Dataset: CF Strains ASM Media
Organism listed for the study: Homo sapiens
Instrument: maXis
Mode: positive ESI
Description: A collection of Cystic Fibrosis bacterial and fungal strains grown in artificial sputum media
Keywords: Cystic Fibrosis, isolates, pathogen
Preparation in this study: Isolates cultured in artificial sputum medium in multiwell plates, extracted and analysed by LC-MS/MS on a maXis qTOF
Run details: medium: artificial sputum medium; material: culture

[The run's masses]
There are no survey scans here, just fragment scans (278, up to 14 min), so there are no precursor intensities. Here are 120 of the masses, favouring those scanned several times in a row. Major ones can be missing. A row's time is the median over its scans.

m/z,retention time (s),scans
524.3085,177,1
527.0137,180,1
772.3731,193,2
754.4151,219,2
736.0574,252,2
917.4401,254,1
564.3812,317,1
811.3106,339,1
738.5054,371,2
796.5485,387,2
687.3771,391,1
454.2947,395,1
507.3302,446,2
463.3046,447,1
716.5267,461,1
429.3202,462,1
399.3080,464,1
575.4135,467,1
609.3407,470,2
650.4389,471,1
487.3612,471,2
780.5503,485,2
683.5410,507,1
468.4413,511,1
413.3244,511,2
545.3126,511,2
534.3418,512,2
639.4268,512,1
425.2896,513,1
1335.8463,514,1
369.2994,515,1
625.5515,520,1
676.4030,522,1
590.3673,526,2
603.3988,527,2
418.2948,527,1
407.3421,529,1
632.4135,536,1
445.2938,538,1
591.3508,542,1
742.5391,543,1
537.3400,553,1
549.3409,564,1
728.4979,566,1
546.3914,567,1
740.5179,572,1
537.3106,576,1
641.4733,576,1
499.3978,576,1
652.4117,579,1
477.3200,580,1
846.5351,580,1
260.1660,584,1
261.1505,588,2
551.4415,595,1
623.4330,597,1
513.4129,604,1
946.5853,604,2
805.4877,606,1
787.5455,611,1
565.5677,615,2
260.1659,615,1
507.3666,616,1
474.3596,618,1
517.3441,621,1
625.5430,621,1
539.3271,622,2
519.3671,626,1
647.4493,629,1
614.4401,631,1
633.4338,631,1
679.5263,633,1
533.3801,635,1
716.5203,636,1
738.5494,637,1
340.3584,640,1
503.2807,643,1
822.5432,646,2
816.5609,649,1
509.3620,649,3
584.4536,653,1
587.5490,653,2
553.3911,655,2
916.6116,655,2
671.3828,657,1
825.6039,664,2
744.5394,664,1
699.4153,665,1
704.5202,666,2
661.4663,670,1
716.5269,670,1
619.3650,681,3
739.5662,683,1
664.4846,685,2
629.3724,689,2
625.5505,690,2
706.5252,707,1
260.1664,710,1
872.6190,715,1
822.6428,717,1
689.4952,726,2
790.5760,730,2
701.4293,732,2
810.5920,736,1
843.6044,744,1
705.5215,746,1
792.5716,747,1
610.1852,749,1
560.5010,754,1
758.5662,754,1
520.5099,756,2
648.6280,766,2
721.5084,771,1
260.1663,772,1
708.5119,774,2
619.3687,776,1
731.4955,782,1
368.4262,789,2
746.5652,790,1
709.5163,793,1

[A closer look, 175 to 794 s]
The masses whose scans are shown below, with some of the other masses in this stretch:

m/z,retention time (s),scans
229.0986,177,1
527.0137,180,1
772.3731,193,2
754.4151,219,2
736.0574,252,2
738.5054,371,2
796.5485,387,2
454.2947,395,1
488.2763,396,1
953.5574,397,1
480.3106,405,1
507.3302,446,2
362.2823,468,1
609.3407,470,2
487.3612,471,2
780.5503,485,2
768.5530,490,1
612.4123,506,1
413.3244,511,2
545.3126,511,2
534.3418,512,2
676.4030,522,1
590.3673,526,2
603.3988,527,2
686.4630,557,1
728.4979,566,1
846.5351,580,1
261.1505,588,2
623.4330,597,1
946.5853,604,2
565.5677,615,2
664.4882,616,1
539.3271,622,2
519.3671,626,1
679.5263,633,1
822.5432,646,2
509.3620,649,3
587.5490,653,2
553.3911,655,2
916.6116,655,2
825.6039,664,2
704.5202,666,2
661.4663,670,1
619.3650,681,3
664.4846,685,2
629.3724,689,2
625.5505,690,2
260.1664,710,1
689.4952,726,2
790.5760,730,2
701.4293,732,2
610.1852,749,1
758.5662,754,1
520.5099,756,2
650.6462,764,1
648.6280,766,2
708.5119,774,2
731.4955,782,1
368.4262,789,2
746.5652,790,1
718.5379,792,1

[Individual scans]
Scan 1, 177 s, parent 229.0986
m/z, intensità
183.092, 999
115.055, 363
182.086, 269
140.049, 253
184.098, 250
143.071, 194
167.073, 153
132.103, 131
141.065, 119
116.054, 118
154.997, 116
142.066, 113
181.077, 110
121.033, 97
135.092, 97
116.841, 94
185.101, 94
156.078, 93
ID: Best ion formula, uncertain: C13H13N2O2+. This scan alone may not settle the call. (p = 0.67).
Peak assignments: 115.055: C9H7+ (C4H6N2O2 lost); 140.049: C10H6N+ (C3H7NO2 lost); 141.065: C6H9N2O2+ (C7H4 lost); 142.066: C10H8N+ (C3H5NO2 lost); 181.077: C12H9N2+ (CH4O2 lost); 183.092: C12H11N2+ (CH2O2 lost)
Chance of each structure for C13H12N2O2 [M+H]+: 44% CC1=NC(C(=O)O)Cc2c1[nH]c1ccccc21; 56% none of these

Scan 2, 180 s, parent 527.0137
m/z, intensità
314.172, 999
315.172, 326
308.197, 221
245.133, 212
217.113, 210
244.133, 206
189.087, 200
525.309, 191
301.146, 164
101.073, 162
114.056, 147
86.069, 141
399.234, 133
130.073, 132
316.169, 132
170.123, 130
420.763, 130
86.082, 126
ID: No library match. No confident formula. Small ions: 114.056 C5H8NO2+.

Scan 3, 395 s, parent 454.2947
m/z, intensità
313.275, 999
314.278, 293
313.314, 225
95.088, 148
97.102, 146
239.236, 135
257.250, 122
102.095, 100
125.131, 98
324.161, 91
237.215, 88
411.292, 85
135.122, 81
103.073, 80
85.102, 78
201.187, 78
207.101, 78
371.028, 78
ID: LPE 16:0, C21H44NO7P, [M+H]+; lysophosphatidylethanolamine by its class-specific fragments.
Peak assignments: 85.102: C6H13+; 97.102: C7H13+; 207.101: C12H15O3+; 239.236: C16H31O+; 313.275: C19H37O3+ (C2H8NO4P lost)

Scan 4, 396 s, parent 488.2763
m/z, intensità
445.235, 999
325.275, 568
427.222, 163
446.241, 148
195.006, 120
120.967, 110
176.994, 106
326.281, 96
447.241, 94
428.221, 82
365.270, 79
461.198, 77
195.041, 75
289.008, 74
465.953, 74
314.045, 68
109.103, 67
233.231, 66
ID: Likely formula C22H44NO7P ([M+Na]+, ion C22H44NNaO7P+). (p = 0.92). Class: Glycerophospholipids.
Peak assignments: 120.967: C2H2O4P+; 325.275: C20H37O3+ (C2H7NNaO4P lost); 427.222: C20H37NaO6P+ (C2H7NO lost); 445.235: C20H39NaO7P+ (C2H5N lost)

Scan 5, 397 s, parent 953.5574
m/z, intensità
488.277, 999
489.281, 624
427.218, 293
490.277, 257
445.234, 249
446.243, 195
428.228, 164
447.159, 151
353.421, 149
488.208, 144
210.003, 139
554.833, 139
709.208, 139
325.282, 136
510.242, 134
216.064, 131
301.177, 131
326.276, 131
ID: Elutes with scan 4, and together they fit one molecule, C22H44NO7P, as [M+Na]+ there and [2M+Na]+ here. [2M+Na]+ of LPE 17:1, C22H44NO7P. This ion alone may not settle the call. (p = 0.91)

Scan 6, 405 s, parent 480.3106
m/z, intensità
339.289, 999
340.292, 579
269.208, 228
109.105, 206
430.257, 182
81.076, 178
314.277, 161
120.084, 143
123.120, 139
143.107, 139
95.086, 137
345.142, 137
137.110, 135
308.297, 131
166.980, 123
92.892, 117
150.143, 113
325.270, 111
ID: [M+H]+ of LPE 18:1, C23H46NO7P (rule-based lipid annotation).
Peak assignments: 95.086: C7H11+; 143.107: C8H15O2+; 308.297: C20H38NO+ (C3H9O6P lost); 339.289: C21H39O3+ (C2H8NO4P lost)

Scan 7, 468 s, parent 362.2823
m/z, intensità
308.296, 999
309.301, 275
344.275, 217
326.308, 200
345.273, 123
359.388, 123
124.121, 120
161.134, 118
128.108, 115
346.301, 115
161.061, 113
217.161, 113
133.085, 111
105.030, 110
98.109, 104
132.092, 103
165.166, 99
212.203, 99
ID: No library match. No confident formula. Small ions: 128.108 C7H14NO+.

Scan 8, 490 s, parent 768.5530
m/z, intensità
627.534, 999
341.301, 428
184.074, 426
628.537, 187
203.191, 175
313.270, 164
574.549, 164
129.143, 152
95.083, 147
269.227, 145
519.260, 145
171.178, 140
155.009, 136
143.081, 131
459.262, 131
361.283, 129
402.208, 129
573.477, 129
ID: Ion formula C43H79NO8P+; adduct and structure open.

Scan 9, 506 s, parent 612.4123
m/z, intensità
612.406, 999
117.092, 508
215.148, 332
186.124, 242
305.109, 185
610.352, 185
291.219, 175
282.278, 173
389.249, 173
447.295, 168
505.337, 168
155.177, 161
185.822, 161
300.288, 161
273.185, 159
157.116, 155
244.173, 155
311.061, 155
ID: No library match. No confident formula. Small ions: 117.092 C6H13O2+.

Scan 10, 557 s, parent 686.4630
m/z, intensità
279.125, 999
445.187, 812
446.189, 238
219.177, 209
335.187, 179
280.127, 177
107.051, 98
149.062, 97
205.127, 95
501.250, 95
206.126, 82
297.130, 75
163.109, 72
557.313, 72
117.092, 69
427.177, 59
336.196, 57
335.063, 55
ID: Ion formula C40H64NO8+; adduct and structure open. (p = 0.95). Class: Benzene and substituted derivatives.
Peak assignments: 117.092: C6H13O2+; 335.187: C19H27O5+; 336.196: C22H26NO2+; 445.187: C24H29O8+; 501.250: C28H37O8+ (C12H27N lost); 557.313: C32H45O8+ (C8H19N lost)

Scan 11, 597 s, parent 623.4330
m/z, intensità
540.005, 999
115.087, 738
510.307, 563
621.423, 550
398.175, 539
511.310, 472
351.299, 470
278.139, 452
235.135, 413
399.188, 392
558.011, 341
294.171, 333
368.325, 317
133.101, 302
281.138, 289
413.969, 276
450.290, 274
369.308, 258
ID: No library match. No confident formula. Small ions: 133.101 C10H13+, 115.087 C5H11N2O+.

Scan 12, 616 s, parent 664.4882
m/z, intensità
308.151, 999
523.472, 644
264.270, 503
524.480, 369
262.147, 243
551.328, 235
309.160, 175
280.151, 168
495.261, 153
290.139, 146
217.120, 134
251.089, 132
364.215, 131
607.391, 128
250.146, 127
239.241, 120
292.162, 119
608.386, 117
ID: Level 3: PE 30:0 | C35H70NO8P | [M+H]+.
Peak assignments: 264.270: C18H34N+; 308.151: C16H22NO5+; 309.160: C17H26O3P+; 364.215: C20H30NO5+; 523.472: C33H63O4+ (C2H8NO4P lost)

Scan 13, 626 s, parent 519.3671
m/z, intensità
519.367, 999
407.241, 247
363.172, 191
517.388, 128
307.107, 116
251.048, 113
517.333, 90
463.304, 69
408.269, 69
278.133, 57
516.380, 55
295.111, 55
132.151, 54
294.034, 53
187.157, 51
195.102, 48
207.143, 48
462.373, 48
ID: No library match. No confident formula. Losses from the precursor: C4H8 to 463.304.

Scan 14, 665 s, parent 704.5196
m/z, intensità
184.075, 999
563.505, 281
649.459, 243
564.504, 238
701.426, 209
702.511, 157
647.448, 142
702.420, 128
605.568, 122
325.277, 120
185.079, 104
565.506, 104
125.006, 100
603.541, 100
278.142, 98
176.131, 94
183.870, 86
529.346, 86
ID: Best ion formula, uncertain: C38H75NO8P+. (p = 0.83). Class: Glycerophospholipids.
Peak assignments: 184.075: C12H10NO+; 563.505: C36H67O4+ (C2H8NO4P lost)

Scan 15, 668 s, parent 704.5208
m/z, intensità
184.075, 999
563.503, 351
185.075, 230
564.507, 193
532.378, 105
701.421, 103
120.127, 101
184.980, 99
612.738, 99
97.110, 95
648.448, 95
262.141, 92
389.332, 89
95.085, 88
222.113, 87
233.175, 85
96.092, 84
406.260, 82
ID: Ion formula C38H75NO8P+; adduct and structure open. (p = 0.96). Class: Glycerophospholipids.
Peak assignments: 95.085: C7H11+; 184.075: C12H10NO+; 222.113: C12H16NO3+; 233.175: C12H25O4+; 532.378: C28H55NO6P+ (C10H20O2 lost); 563.503: C36H67O4+ (C2H8NO4P lost); 564.507: C32H71NO4P+ (C6H4O4 lost)

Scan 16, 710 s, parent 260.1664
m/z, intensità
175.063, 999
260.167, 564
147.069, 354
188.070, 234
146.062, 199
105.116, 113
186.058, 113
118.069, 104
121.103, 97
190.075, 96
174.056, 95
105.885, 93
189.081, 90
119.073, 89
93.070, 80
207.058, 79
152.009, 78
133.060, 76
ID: Likely formula C16H21NO2 ([M+H]+, ion C16H22NO2+). (p = 0.91). Class: Quinolines and derivatives.
Peak assignments: 93.070: C7H9+ (C9H13NO2 lost); 174.056: C10H8NO2+ (C6H14 lost); 188.070: C11H10NO2+ (C5H12 lost); 260.167: C16H22NO2+ precursor
Chance of each structure for C16H21NO2 [M+H]+: 41% 2-heptyl-3-hydroxy-4(1H)-Quinolone, CCCCCCCc1nc2ccccc2c(O)c1O; 59% none of these

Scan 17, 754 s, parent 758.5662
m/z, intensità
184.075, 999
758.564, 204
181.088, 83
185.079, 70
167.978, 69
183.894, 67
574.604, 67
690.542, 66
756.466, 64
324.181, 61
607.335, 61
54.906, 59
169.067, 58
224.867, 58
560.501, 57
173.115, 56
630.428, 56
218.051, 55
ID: [M+H]+ of PC 34:2, C42H80NO8P (rule-based lipid annotation). Only the total of carbons and double bonds is known.
Peak assignments: 184.075: C12H10NO+; 324.181: C17H26NO5+; 690.542: C38H77NO7P+ (C4H4O lost); 758.564: C42H81NO8P+ precursor

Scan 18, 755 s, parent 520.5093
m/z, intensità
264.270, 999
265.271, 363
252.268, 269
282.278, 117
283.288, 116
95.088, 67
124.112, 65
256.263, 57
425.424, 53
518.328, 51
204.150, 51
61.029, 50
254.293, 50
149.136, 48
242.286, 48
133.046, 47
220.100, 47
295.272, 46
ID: ceramide; Cer 18:1;O2/16:0; C34H67NO3; [M+H-H2O]+.
Peak assignments: 61.029: C2H5O2+; 124.112: C8H14N+; 242.286: C16H36N+; 252.268: C17H34N+; 256.263: C16H34NO+; 264.270: C18H34N+; 282.278: C18H36NO+

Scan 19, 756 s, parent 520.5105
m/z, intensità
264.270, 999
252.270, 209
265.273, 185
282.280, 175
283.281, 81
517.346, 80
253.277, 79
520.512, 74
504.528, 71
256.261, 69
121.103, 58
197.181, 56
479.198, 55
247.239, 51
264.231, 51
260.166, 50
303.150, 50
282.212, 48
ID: Cer 18:1;O2/16:0, C34H67NO3, [M+H-H2O]+; ceramide by its class-specific fragments. Double-bond positions are not determined.
Peak assignments: 121.103: C9H13+; 252.270: C17H34N+; 264.231: C17H30NO+; 264.270: C18H34N+; 282.280: C18H36NO+; 520.512: C34H66NO2+ precursor

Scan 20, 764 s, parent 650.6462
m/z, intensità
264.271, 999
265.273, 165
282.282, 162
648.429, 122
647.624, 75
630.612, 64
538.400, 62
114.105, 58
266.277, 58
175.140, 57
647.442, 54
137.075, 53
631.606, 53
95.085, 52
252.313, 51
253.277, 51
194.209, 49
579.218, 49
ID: [M+H]+ of Cer 18:1;O2/24:0, C42H83NO3 (rule-based lipid annotation).
Peak assignments: 95.085: C7H11+

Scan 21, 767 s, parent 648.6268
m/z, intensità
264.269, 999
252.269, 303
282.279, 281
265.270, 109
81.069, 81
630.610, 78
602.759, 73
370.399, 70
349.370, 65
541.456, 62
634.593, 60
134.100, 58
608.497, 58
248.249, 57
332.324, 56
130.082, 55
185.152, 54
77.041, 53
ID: The fragments point to ceramide: Cer 18:1;O2/24:1, C42H81NO3, [M+H]+.
Peak assignments: 81.069: C6H9+; 185.152: C11H21O2+; 252.269: C17H34N+; 264.269: C18H34N+; 282.279: C18H36NO+

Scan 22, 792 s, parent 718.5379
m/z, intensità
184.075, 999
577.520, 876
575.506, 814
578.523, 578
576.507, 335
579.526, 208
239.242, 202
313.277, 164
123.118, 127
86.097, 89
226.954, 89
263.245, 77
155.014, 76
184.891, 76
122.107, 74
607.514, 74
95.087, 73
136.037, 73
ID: Ion formula C39H77NO8P+; adduct and structure open. (p = 0.99). Class: Glycerophospholipids.
Peak assignments: 86.097: C5H12N+; 95.087: C7H11+; 123.118: C9H15+; 575.506: C37H67O4+; 577.520: C37H69O4+ (C2H8NO4P lost); 578.523: C33H73NO4P+ (C6H4O4 lost)

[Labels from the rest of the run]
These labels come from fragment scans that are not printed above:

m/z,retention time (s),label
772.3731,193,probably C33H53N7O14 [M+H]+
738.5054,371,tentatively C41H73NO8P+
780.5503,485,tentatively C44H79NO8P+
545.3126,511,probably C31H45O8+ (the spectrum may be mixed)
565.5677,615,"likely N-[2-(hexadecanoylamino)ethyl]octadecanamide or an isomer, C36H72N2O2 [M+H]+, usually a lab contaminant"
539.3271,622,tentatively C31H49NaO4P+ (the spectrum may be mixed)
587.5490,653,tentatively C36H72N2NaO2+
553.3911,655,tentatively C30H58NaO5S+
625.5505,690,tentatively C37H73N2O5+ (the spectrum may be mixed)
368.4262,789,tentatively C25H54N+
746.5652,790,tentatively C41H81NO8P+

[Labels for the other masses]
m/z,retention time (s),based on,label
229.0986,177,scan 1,tentatively C13H13N2O2+
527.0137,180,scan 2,unknown
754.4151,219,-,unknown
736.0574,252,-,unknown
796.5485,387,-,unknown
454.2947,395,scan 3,"LPE 16:0, C21H44NO7P [M+H]+"
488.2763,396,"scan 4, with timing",probably [M+Na]+ of the molecule that gives 953.5574 (likely LPE 17:1)
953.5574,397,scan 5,"likely LPE 17:1, C22H44NO7P [2M+Na]+"
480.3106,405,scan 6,"LPE 18:1, C23H46NO7P [M+H]+"
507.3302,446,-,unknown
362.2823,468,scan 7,unknown
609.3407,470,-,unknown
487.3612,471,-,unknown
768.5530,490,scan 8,probably C43H79NO8P+
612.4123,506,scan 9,unknown
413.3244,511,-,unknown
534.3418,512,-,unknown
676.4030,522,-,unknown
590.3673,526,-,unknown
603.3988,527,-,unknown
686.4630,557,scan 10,C40H64NO8+
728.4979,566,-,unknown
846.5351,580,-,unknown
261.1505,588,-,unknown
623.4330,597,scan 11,unknown
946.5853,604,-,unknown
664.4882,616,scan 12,"PE 30:0, C35H70NO8P [M+H]+"
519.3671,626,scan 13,unknown
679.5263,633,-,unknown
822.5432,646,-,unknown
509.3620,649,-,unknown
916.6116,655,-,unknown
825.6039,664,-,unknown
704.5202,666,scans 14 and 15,tentatively C38H75NO8P+
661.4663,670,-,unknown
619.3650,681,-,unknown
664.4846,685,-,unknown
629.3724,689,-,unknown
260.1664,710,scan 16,probably C16H21NO2 [M+H]+
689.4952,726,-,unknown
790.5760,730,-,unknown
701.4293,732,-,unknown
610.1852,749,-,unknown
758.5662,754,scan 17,"PC 34:2, C42H80NO8P [M+H]+"
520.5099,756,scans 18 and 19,"Cer 18:1;O2/16:0, C34H67NO3 [M+H-H2O]+"
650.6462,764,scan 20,"Cer 18:1;O2/24:0, C42H83NO3 [M+H]+"
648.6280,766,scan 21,"Cer 18:1;O2/24:1, C42H81NO3 [M+H]+"
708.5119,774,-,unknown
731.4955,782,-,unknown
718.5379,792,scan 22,C39H77NO8P+

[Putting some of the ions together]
- At 397 s, 2 masses probably come from one molecule, likely LPE 17:1 (C22H44NO7P): 953.5574 [2M+Na]+ and 488.2763 [M+Na]+.